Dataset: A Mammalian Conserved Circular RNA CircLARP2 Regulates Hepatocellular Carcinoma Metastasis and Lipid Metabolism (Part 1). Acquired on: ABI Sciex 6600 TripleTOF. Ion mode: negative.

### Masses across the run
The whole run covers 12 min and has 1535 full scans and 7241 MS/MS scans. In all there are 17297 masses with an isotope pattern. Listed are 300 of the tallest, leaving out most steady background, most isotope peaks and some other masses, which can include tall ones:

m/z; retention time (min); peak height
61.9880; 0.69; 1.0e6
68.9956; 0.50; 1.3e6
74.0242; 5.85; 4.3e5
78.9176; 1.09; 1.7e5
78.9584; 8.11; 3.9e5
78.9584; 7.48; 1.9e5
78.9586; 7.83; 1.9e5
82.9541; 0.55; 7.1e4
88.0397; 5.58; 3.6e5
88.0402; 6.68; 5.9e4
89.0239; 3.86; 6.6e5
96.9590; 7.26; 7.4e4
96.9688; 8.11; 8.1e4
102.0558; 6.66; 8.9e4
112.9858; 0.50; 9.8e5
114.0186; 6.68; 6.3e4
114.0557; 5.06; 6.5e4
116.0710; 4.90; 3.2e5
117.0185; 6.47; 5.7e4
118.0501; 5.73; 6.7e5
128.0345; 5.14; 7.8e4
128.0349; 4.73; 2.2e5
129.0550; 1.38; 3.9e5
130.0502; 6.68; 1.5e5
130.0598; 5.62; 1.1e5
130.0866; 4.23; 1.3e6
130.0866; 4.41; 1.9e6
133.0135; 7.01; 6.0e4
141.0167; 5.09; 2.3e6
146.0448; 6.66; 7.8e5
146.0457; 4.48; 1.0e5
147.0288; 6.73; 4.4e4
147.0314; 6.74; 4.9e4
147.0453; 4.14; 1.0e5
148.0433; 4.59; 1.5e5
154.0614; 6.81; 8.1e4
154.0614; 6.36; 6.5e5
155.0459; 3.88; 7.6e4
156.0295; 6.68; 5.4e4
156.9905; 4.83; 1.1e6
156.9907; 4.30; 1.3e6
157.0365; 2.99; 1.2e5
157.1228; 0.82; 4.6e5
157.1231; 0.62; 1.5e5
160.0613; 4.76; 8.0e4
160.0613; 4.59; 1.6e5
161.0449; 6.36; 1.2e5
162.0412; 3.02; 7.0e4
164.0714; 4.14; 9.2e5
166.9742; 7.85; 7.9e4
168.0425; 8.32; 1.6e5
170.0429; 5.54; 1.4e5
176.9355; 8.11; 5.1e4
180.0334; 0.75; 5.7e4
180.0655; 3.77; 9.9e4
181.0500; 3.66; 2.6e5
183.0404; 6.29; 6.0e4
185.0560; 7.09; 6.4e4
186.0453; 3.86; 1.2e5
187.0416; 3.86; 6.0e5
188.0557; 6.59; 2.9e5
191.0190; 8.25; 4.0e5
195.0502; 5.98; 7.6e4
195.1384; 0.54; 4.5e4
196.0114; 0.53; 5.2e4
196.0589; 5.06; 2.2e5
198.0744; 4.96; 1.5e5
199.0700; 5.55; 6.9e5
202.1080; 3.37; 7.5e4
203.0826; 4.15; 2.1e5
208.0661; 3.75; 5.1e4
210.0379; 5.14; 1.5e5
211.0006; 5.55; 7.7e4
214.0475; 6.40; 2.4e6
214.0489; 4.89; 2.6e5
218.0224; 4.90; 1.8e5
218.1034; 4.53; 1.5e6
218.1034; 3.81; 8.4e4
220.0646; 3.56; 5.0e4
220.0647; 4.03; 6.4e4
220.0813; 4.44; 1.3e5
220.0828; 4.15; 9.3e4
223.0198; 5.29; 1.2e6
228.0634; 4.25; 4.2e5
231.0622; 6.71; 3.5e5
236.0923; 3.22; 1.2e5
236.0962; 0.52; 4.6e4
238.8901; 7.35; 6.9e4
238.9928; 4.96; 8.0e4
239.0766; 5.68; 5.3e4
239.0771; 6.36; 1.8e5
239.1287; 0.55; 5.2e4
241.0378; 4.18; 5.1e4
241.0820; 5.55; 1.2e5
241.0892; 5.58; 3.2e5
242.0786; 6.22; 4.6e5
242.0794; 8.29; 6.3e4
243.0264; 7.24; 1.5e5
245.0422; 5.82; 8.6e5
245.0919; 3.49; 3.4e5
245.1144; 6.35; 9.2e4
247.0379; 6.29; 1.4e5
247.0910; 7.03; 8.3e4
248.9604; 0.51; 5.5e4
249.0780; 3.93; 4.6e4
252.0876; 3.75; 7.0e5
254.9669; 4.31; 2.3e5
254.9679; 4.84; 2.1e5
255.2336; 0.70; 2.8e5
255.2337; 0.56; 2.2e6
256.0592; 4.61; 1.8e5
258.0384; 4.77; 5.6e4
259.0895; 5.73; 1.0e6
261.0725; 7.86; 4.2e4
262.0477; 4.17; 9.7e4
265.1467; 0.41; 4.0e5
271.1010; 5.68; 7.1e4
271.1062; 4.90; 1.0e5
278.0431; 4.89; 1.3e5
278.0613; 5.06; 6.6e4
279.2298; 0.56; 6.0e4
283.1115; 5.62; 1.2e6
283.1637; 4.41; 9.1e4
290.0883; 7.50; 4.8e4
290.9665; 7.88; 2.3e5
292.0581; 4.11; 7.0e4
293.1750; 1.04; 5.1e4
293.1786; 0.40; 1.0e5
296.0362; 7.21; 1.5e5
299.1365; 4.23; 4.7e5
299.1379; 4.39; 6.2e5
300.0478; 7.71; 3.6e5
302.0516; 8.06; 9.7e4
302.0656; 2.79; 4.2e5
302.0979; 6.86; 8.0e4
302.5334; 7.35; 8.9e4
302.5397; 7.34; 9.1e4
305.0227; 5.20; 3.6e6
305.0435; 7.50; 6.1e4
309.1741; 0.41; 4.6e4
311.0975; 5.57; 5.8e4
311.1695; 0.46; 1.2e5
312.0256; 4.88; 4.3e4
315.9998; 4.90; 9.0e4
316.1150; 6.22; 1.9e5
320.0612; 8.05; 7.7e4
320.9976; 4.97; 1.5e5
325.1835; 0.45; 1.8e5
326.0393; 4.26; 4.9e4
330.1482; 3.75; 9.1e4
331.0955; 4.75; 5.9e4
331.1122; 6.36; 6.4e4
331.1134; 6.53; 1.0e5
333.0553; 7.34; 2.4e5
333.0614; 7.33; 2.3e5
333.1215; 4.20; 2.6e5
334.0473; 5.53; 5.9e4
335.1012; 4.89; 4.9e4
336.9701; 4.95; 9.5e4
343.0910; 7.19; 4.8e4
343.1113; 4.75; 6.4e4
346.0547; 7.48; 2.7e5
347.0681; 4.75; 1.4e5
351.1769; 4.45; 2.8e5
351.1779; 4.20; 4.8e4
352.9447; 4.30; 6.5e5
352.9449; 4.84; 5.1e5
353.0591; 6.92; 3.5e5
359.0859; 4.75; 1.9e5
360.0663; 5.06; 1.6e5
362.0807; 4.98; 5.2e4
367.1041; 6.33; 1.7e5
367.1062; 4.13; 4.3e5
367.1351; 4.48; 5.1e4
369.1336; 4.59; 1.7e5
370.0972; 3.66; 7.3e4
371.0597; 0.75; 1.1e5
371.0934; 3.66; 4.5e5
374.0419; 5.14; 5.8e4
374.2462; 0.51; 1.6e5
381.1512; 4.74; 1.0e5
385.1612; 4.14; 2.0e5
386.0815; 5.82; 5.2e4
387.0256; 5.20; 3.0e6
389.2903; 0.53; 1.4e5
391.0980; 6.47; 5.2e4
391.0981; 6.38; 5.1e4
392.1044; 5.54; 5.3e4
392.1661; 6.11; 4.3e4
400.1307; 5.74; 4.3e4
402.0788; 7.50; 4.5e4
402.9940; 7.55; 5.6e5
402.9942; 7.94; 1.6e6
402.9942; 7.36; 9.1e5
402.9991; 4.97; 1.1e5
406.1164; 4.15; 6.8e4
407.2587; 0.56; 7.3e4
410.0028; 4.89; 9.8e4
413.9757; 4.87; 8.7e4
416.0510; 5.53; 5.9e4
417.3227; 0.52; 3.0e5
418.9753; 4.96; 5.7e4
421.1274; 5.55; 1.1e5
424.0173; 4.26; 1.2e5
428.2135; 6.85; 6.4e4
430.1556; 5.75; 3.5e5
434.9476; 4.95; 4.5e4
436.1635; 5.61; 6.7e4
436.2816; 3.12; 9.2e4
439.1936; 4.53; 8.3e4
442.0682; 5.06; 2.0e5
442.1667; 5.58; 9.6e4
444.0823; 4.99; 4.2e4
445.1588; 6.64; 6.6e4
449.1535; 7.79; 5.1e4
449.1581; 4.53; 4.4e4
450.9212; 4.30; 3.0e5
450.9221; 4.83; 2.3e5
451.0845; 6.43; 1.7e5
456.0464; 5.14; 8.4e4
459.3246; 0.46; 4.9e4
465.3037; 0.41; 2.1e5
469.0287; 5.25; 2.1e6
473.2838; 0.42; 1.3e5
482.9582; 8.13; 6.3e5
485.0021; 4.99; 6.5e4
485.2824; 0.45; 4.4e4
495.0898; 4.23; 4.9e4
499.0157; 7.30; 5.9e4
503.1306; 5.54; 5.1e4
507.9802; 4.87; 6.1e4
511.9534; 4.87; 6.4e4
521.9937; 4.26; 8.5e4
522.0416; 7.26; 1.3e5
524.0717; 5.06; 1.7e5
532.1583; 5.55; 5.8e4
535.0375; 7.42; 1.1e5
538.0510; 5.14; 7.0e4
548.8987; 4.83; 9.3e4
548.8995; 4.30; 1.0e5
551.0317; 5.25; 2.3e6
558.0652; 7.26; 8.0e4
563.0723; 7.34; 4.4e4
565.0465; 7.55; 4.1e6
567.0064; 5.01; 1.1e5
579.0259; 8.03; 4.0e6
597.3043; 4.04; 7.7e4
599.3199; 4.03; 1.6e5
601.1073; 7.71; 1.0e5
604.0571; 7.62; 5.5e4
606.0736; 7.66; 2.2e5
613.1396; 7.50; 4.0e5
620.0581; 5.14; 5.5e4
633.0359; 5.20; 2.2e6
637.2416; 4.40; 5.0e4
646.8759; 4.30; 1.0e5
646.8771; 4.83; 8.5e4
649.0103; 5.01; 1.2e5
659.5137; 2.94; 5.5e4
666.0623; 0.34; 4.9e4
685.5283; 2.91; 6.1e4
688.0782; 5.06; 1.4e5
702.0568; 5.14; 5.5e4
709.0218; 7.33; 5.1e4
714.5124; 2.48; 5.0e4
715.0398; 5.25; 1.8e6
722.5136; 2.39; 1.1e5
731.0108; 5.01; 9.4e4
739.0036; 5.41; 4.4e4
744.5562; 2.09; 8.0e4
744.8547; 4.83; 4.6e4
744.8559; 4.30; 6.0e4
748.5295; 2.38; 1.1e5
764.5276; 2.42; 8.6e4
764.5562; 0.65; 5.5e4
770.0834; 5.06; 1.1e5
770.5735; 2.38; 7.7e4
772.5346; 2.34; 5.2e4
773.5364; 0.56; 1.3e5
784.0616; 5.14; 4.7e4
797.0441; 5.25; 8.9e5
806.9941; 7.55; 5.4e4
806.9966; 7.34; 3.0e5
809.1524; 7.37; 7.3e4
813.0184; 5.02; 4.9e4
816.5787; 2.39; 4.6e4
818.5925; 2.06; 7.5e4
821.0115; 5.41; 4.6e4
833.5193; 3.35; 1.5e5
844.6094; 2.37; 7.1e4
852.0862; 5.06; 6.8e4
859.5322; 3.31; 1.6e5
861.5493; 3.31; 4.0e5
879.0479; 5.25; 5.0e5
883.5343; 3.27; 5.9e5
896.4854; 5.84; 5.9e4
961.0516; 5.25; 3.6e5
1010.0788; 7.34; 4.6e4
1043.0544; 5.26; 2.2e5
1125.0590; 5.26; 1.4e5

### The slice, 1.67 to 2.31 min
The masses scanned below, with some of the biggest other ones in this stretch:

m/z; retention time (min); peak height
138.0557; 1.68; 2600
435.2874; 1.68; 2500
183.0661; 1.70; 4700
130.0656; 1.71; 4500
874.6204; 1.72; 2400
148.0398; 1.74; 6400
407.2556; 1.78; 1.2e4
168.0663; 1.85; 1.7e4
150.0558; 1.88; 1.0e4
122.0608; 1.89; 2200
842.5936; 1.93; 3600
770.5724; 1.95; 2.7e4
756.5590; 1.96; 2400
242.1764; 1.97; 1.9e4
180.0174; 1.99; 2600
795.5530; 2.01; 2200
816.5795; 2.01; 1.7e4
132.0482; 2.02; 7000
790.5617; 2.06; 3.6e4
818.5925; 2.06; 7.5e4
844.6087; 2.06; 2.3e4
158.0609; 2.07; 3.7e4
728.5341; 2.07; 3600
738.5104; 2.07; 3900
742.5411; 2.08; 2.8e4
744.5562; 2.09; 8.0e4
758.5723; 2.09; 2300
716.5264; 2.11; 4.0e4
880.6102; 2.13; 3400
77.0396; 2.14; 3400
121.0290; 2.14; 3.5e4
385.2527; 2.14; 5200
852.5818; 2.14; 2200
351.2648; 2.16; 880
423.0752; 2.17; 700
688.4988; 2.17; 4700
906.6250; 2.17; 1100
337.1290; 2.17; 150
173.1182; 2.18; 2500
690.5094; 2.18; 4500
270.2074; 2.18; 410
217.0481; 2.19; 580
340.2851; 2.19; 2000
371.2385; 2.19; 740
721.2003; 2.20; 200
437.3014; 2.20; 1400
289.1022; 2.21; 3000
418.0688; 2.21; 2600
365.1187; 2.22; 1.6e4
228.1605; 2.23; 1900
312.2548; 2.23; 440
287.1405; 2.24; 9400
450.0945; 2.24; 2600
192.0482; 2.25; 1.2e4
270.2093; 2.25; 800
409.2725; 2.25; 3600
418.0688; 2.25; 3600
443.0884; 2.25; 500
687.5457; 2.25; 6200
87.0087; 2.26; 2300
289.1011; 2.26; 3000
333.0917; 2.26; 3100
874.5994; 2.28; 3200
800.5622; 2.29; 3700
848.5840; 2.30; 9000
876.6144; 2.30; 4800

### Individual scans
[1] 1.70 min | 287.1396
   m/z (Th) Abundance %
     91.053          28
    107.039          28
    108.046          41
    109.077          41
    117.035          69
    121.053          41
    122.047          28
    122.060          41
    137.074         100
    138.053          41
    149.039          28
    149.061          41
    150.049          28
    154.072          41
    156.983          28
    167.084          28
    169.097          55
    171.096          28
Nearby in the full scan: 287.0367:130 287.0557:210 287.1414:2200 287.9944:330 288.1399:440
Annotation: Ion formula probably C16H19N2O3-.

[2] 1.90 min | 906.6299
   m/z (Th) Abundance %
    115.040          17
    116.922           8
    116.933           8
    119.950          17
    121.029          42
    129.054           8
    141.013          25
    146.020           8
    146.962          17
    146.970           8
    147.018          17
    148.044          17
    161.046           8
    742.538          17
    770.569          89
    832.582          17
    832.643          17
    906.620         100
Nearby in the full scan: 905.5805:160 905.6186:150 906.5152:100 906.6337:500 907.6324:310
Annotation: Ion formula probably C51H89NO10P-. This scan alone may not settle the call. Estimated probability 0.73.
Peak formulas, by exact mass:
- 906.620 = C51H89NO10P- (precursor)
- 832.582 = C48H83NO8P- (loss of C3H6O2)
- 161.046 = C6H9O5-
- 129.054 = C6H9O3-
- 121.029 = C7H5O2-
- 115.040 = C5H7O3-

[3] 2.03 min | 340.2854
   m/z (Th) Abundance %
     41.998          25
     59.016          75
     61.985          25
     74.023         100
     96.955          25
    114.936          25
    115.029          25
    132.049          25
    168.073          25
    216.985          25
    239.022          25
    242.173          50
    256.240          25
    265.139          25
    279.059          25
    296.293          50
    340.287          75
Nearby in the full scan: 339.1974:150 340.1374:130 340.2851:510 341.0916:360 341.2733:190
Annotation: Ion formula probably C20H38NO3-. Much of the strong signal is not assigned to this ion. The spectrum may be mixed.

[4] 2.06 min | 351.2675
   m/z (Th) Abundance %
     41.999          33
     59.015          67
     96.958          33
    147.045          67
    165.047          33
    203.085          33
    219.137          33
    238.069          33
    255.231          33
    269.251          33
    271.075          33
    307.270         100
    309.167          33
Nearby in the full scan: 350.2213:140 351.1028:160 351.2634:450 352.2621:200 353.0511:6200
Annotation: Ion formula probably C20H35N2O3-. Possibly formed in the source.

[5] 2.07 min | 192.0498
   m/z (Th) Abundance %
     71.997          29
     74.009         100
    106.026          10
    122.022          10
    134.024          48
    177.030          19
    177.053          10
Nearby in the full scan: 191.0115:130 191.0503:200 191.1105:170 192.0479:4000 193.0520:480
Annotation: Composition C10H10NOS-; not identified further. This scan alone may not settle the call. Much of the strong signal is not assigned to this ion.

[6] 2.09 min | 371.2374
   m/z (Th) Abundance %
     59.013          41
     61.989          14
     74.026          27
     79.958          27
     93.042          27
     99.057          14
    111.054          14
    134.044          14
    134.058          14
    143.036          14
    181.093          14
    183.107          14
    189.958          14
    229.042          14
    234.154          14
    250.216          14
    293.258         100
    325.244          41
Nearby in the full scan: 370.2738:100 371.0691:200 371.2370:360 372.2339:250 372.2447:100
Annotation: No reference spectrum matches. Ranked ion formulas (unconfirmed): C19H35N2O3S-, score 0.25. Fragments with one fitting formula: 99.057 C4H7N2O-, 74.026 C2H4NO2-, 59.013 C2H3O2-. The spectrum may be mixed.

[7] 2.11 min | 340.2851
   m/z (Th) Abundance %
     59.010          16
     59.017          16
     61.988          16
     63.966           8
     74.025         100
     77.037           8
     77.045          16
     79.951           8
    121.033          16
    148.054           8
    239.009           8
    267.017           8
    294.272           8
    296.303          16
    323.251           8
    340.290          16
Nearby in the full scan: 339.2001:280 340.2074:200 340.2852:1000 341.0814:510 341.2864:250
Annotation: Ion formula probably C20H38NO3-. Estimated probability 0.76. Likely class: Carboxylic acids and derivatives.
Peak formulas, by exact mass:
- 74.025 = C2H4NO2-

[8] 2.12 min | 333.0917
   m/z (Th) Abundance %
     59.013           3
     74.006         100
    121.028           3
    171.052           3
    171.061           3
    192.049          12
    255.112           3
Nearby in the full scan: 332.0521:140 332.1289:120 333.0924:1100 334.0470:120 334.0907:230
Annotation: Composition C16H17N2O4S-; not identified further. Estimated probability 1.00. Likely class: Peptidomimetics.
Peak formulas, by exact mass:
- 192.049 = C10H10NOS-
- 74.006 = C2H4NS-

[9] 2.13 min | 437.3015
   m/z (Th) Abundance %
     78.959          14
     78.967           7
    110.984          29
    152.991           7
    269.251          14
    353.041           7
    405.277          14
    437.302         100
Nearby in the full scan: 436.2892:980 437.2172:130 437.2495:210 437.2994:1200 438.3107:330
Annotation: Ion formula probably C22H46O6P-. Estimated probability 0.63.
Peak formulas, by exact mass:
- 437.302 = C22H46O6P- (precursor)
- 405.277 = C21H42O5P- (loss of CH4O)
- 110.984 = CH4O4P-
- 78.959 = O3P-
Chance of each structure for C22H47O6P [M-H]-:
- 0.27 mLPA(O-18:0), CCCCCCCCCCCCCCCCCCOCC(O)COP(=O)(O)OC
- 0.13 CCCCCCCCCCCCCCCCOCC(COCC)OP(=O)(O)OC
- 0.08 (2-methoxy-3-octadecoxypropyl) dihydrogen phosphate, CCCCCCCCCCCCCCCCCCOCC(COP(=O)(O)O)OC
- 0.52 not listed

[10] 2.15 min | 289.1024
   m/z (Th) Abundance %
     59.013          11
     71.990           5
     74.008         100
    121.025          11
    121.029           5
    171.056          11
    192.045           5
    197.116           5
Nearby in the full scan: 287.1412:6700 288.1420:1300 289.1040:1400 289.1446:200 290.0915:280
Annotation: Likely formula C15H18N2O2S ([M-H]-, ion C15H17N2O2S-). Estimated probability 0.96.
Peak formulas, by exact mass:
- 171.056 = C10H7N2O-
- 121.029 = C7H5O2-
- 74.008 = C2H4NS-
- 59.013 = C2H3O2-
Chance of each structure for C15H18N2O2S [M-H]-:
- 0.20 CC1(C)CN2C(=O)C(NC(=O)Cc3ccccc3)C2S1 (in silico)
- 0.80 not listed

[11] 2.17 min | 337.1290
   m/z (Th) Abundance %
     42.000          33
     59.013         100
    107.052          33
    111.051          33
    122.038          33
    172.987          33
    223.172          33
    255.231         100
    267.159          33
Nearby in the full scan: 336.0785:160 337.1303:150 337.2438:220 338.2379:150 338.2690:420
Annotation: Ion formula probably C17H21O7-. Much of the strong signal is not assigned to this ion. The spectrum may be mixed.

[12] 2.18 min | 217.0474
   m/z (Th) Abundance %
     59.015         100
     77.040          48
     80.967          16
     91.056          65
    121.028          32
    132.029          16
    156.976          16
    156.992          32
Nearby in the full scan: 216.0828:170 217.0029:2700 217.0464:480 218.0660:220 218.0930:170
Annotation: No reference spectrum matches. Ranked ion formulas (unconfirmed): C10H8F3O2-, score 0.43; C7H9N2O6-, score 0.23. Fragments with one fitting formula: 91.056 C7H7-, 77.040 C6H5-, 59.015 C2H3O2-. The spectrum may be mixed.

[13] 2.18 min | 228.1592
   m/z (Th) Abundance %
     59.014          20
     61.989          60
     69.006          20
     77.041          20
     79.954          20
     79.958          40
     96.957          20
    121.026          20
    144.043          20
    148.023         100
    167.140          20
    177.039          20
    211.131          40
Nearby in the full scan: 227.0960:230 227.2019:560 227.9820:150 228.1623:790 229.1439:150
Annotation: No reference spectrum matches. No formula scored well. Fragments with one fitting formula: 59.014 C2H3O2-.

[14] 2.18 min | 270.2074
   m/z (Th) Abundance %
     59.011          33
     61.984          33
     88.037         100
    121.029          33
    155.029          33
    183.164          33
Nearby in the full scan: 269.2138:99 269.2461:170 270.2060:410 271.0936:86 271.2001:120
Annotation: Likely formula C15H29NO3 ([M-H]-, ion C15H28NO3-). Much of the strong signal is not assigned to this ion.

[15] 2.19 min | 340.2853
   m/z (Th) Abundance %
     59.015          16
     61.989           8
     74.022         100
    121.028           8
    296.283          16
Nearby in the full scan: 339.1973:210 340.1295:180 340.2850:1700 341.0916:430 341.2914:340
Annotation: Ion formula probably C20H38NO3-. Much of the strong signal is not assigned to this ion.

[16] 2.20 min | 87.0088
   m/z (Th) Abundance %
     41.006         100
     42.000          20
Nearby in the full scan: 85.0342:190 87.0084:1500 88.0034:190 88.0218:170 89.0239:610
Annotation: Composition C3H3O3-; not identified further. This scan alone may not settle the call.

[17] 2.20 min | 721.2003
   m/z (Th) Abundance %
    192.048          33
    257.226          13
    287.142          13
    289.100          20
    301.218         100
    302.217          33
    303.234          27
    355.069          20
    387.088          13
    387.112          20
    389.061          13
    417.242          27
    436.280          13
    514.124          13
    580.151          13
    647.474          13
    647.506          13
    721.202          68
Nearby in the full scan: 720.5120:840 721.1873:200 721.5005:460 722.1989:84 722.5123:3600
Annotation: Ion formula probably C30H34BrN12O5-. This scan alone may not settle the call. Estimated probability 0.72.
Peak formulas, by exact mass:
- 721.202 = C30H34BrN12O5- (precursor)
- 580.151 = C24H27BrN11O2-
- 301.218 = C20H29O2-
- 257.226 = C19H29-
Chance of each structure for C30H35BrN12O5 [M-H]-:
- 0.16 Brostallicin, C=C(Br)C(=O)Nc1cc(C(=O)Nc2cc(C(=O)Nc3cc(C(=O)Nc4cc(C(=O)NCCNC(=N)N)n(C)c4)n(C)c3)n(C)c2)n(C)c1
- 0.84 not listed

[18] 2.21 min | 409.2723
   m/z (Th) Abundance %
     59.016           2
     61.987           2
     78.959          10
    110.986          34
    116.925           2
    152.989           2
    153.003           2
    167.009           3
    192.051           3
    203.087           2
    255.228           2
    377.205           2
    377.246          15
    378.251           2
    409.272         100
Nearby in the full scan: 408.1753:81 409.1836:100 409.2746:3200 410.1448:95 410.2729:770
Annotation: Ion formula probably C20H42O6P-. This scan alone may not settle the call. Estimated probability 0.82.
Peak formulas, by exact mass:
- 409.272 = C20H42O6P- (precursor)
- 377.246 = C19H38O5P- (loss of CH4O)
- 110.986 = CH4O4P-
- 78.959 = O3P-
Chance of each structure for C20H43O6P [M-H]-:
- 0.09 mlpa(O-16:0), CCCCCCCCCCCCCCCCOCC(O)COP(=O)(O)OC
- 0.05 2,3-dioctoxypropyl methyl hydrogen phosphate, CCCCCCCCOCC(COP(=O)(O)OC)OCCCCCCCC
- 0.86 not listed

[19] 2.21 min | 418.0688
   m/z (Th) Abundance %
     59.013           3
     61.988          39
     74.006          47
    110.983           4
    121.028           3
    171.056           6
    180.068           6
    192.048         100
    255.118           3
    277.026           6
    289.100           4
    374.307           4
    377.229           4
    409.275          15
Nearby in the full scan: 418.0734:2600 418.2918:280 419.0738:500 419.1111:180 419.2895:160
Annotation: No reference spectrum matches. Ranked ion formulas (unconfirmed): C16H15F3N3O5S-, score 0.36.

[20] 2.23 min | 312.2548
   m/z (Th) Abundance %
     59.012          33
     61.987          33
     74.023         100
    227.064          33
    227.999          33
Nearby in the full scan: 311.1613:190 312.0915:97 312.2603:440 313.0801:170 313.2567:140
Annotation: Ion formula probably C18H34NO3-. Much of the strong signal is not assigned to this ion.

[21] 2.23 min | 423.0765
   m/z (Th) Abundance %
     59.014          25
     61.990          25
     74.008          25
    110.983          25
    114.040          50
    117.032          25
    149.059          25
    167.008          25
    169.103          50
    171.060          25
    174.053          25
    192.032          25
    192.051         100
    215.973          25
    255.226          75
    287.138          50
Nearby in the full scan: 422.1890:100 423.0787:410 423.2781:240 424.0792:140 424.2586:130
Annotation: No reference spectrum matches. No formula scored well. Fragments with one fitting formula: 169.103 C13H13-, 59.014 C2H3O2-. The spectrum may be mixed.

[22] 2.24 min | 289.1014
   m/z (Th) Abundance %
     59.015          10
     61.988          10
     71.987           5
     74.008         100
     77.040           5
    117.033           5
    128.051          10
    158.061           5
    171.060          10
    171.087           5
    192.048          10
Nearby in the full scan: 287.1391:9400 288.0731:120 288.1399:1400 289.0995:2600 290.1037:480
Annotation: Likely formula C15H18N2O2S ([M-H]-, ion C15H17N2O2S-). Estimated probability 0.94.
Peak formulas, by exact mass:
- 192.048 = C10H10NOS- (loss of C5H7NO)
- 171.060 = C7H11N2OS-
- 158.061 = C10H8NO-
- 128.051 = C9H6N-
- 77.040 = C6H5-
- 74.008 = C2H4NS-
Chance of each structure for C15H18N2O2S [M-H]-:
- 0.20 CC1(C)CN2C(=O)C(NC(=O)Cc3ccccc3)C2S1 (in silico)
- 0.03 CC1SC2C(NC(=O)Cc3ccccc3)C(=O)N2C1C
- 0.77 not listed

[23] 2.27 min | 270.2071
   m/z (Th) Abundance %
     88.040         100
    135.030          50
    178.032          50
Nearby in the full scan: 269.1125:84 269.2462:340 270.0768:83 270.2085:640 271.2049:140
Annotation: Likely formula C15H29NO3 ([M-H]-, ion C15H28NO3-). Estimated probability 0.78. Likely class: Carboxylic acids and derivatives.
Peak formulas, by exact mass:
- 88.040 = C3H6NO2-
Chance of each structure for C15H29NO3 [M-H]-:
- 0.36 N-Dodecanoyl-N-methylglycine, CCCCCCCCCCCC(=O)N(C)CC(=O)O
- 0.14 2-(dodecanoylamino)propanoic acid, CCCCCCCCCCCC(=O)NC(C)C(=O)O
- 0.50 not listed

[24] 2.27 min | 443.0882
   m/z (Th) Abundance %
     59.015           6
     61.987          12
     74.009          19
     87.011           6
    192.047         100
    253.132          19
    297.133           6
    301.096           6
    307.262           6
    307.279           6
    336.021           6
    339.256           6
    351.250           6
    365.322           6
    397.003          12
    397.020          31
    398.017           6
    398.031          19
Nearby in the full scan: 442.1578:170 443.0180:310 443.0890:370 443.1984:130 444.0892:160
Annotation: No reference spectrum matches. No formula scored well. Fragments with one fitting formula: 59.015 C2H3O2-. The spectrum may be mixed.

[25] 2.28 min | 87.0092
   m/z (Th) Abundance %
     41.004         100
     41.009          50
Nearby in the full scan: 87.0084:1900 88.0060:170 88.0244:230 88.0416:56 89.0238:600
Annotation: Composition C3H3O3-; not identified further. This scan alone may not settle the call. Estimated probability 0.97.
Peak formulas, by exact mass:
- 41.004 = C2HO- (loss of CH2O2)

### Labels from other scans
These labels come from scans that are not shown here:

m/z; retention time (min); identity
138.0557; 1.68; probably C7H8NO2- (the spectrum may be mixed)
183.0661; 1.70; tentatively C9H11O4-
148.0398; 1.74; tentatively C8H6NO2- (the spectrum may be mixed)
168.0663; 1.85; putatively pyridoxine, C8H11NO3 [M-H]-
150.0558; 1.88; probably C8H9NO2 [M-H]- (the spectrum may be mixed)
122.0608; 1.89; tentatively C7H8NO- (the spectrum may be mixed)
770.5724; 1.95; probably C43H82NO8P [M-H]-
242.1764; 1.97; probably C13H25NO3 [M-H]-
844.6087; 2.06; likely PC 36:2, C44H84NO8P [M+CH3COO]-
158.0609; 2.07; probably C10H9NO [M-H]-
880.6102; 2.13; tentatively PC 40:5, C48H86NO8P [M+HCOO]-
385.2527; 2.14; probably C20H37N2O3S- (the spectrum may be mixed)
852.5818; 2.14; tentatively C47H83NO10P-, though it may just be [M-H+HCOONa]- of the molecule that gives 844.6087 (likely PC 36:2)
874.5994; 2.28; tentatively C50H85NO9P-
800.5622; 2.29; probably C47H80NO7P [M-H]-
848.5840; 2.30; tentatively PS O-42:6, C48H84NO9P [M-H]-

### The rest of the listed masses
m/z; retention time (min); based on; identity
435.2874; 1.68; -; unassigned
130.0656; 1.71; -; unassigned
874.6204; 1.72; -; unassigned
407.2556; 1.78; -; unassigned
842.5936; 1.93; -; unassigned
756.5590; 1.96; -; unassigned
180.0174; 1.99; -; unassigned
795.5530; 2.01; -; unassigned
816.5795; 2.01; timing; probably [M+HCOO]- of the molecule that gives 770.5724 (C43H82NO8P)
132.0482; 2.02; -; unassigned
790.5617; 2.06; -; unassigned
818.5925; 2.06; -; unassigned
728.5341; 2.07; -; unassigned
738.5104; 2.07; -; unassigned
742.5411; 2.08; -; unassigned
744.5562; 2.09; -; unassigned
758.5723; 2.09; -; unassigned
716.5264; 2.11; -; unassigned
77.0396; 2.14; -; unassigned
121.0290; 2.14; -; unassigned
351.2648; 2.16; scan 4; tentatively C20H35N2O3-
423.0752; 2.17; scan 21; unassigned
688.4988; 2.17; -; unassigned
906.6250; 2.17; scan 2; tentatively C51H89NO10P-
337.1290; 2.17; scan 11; tentatively C17H21O7- (the spectrum may be mixed)
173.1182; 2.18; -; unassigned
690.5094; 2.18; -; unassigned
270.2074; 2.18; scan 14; probably C15H29NO3 [M-H]- (the spectrum may be mixed)
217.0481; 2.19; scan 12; unassigned
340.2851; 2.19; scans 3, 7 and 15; tentatively C20H38NO3- (the spectrum may be mixed)
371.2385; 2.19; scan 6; unassigned
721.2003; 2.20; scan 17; tentatively C30H34BrN12O5-
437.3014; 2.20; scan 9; tentatively C22H46O6P-
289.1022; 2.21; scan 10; probably C15H18N2O2S [M-H]-
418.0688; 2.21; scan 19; unassigned
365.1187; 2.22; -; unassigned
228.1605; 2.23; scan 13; unassigned
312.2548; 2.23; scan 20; tentatively C18H34NO3- (the spectrum may be mixed)
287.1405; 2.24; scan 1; tentatively C16H19N2O3-
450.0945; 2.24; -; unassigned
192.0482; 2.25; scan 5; probably C10H10NOS- (the spectrum may be mixed)
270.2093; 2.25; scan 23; probably C15H29NO3 [M-H]-
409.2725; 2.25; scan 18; tentatively C20H42O6P-
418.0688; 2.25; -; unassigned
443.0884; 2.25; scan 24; unassigned
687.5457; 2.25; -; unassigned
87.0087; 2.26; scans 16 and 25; probably C3H3O3-
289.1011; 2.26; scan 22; probably C15H18N2O2S [M-H]-
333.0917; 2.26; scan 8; C16H17N2O4S-
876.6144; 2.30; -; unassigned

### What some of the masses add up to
- At 1.95 min, 2 masses probably come from one molecule, C43H82NO8P: 770.5724 [M-H]- and 816.5795 [M+HCOO]-.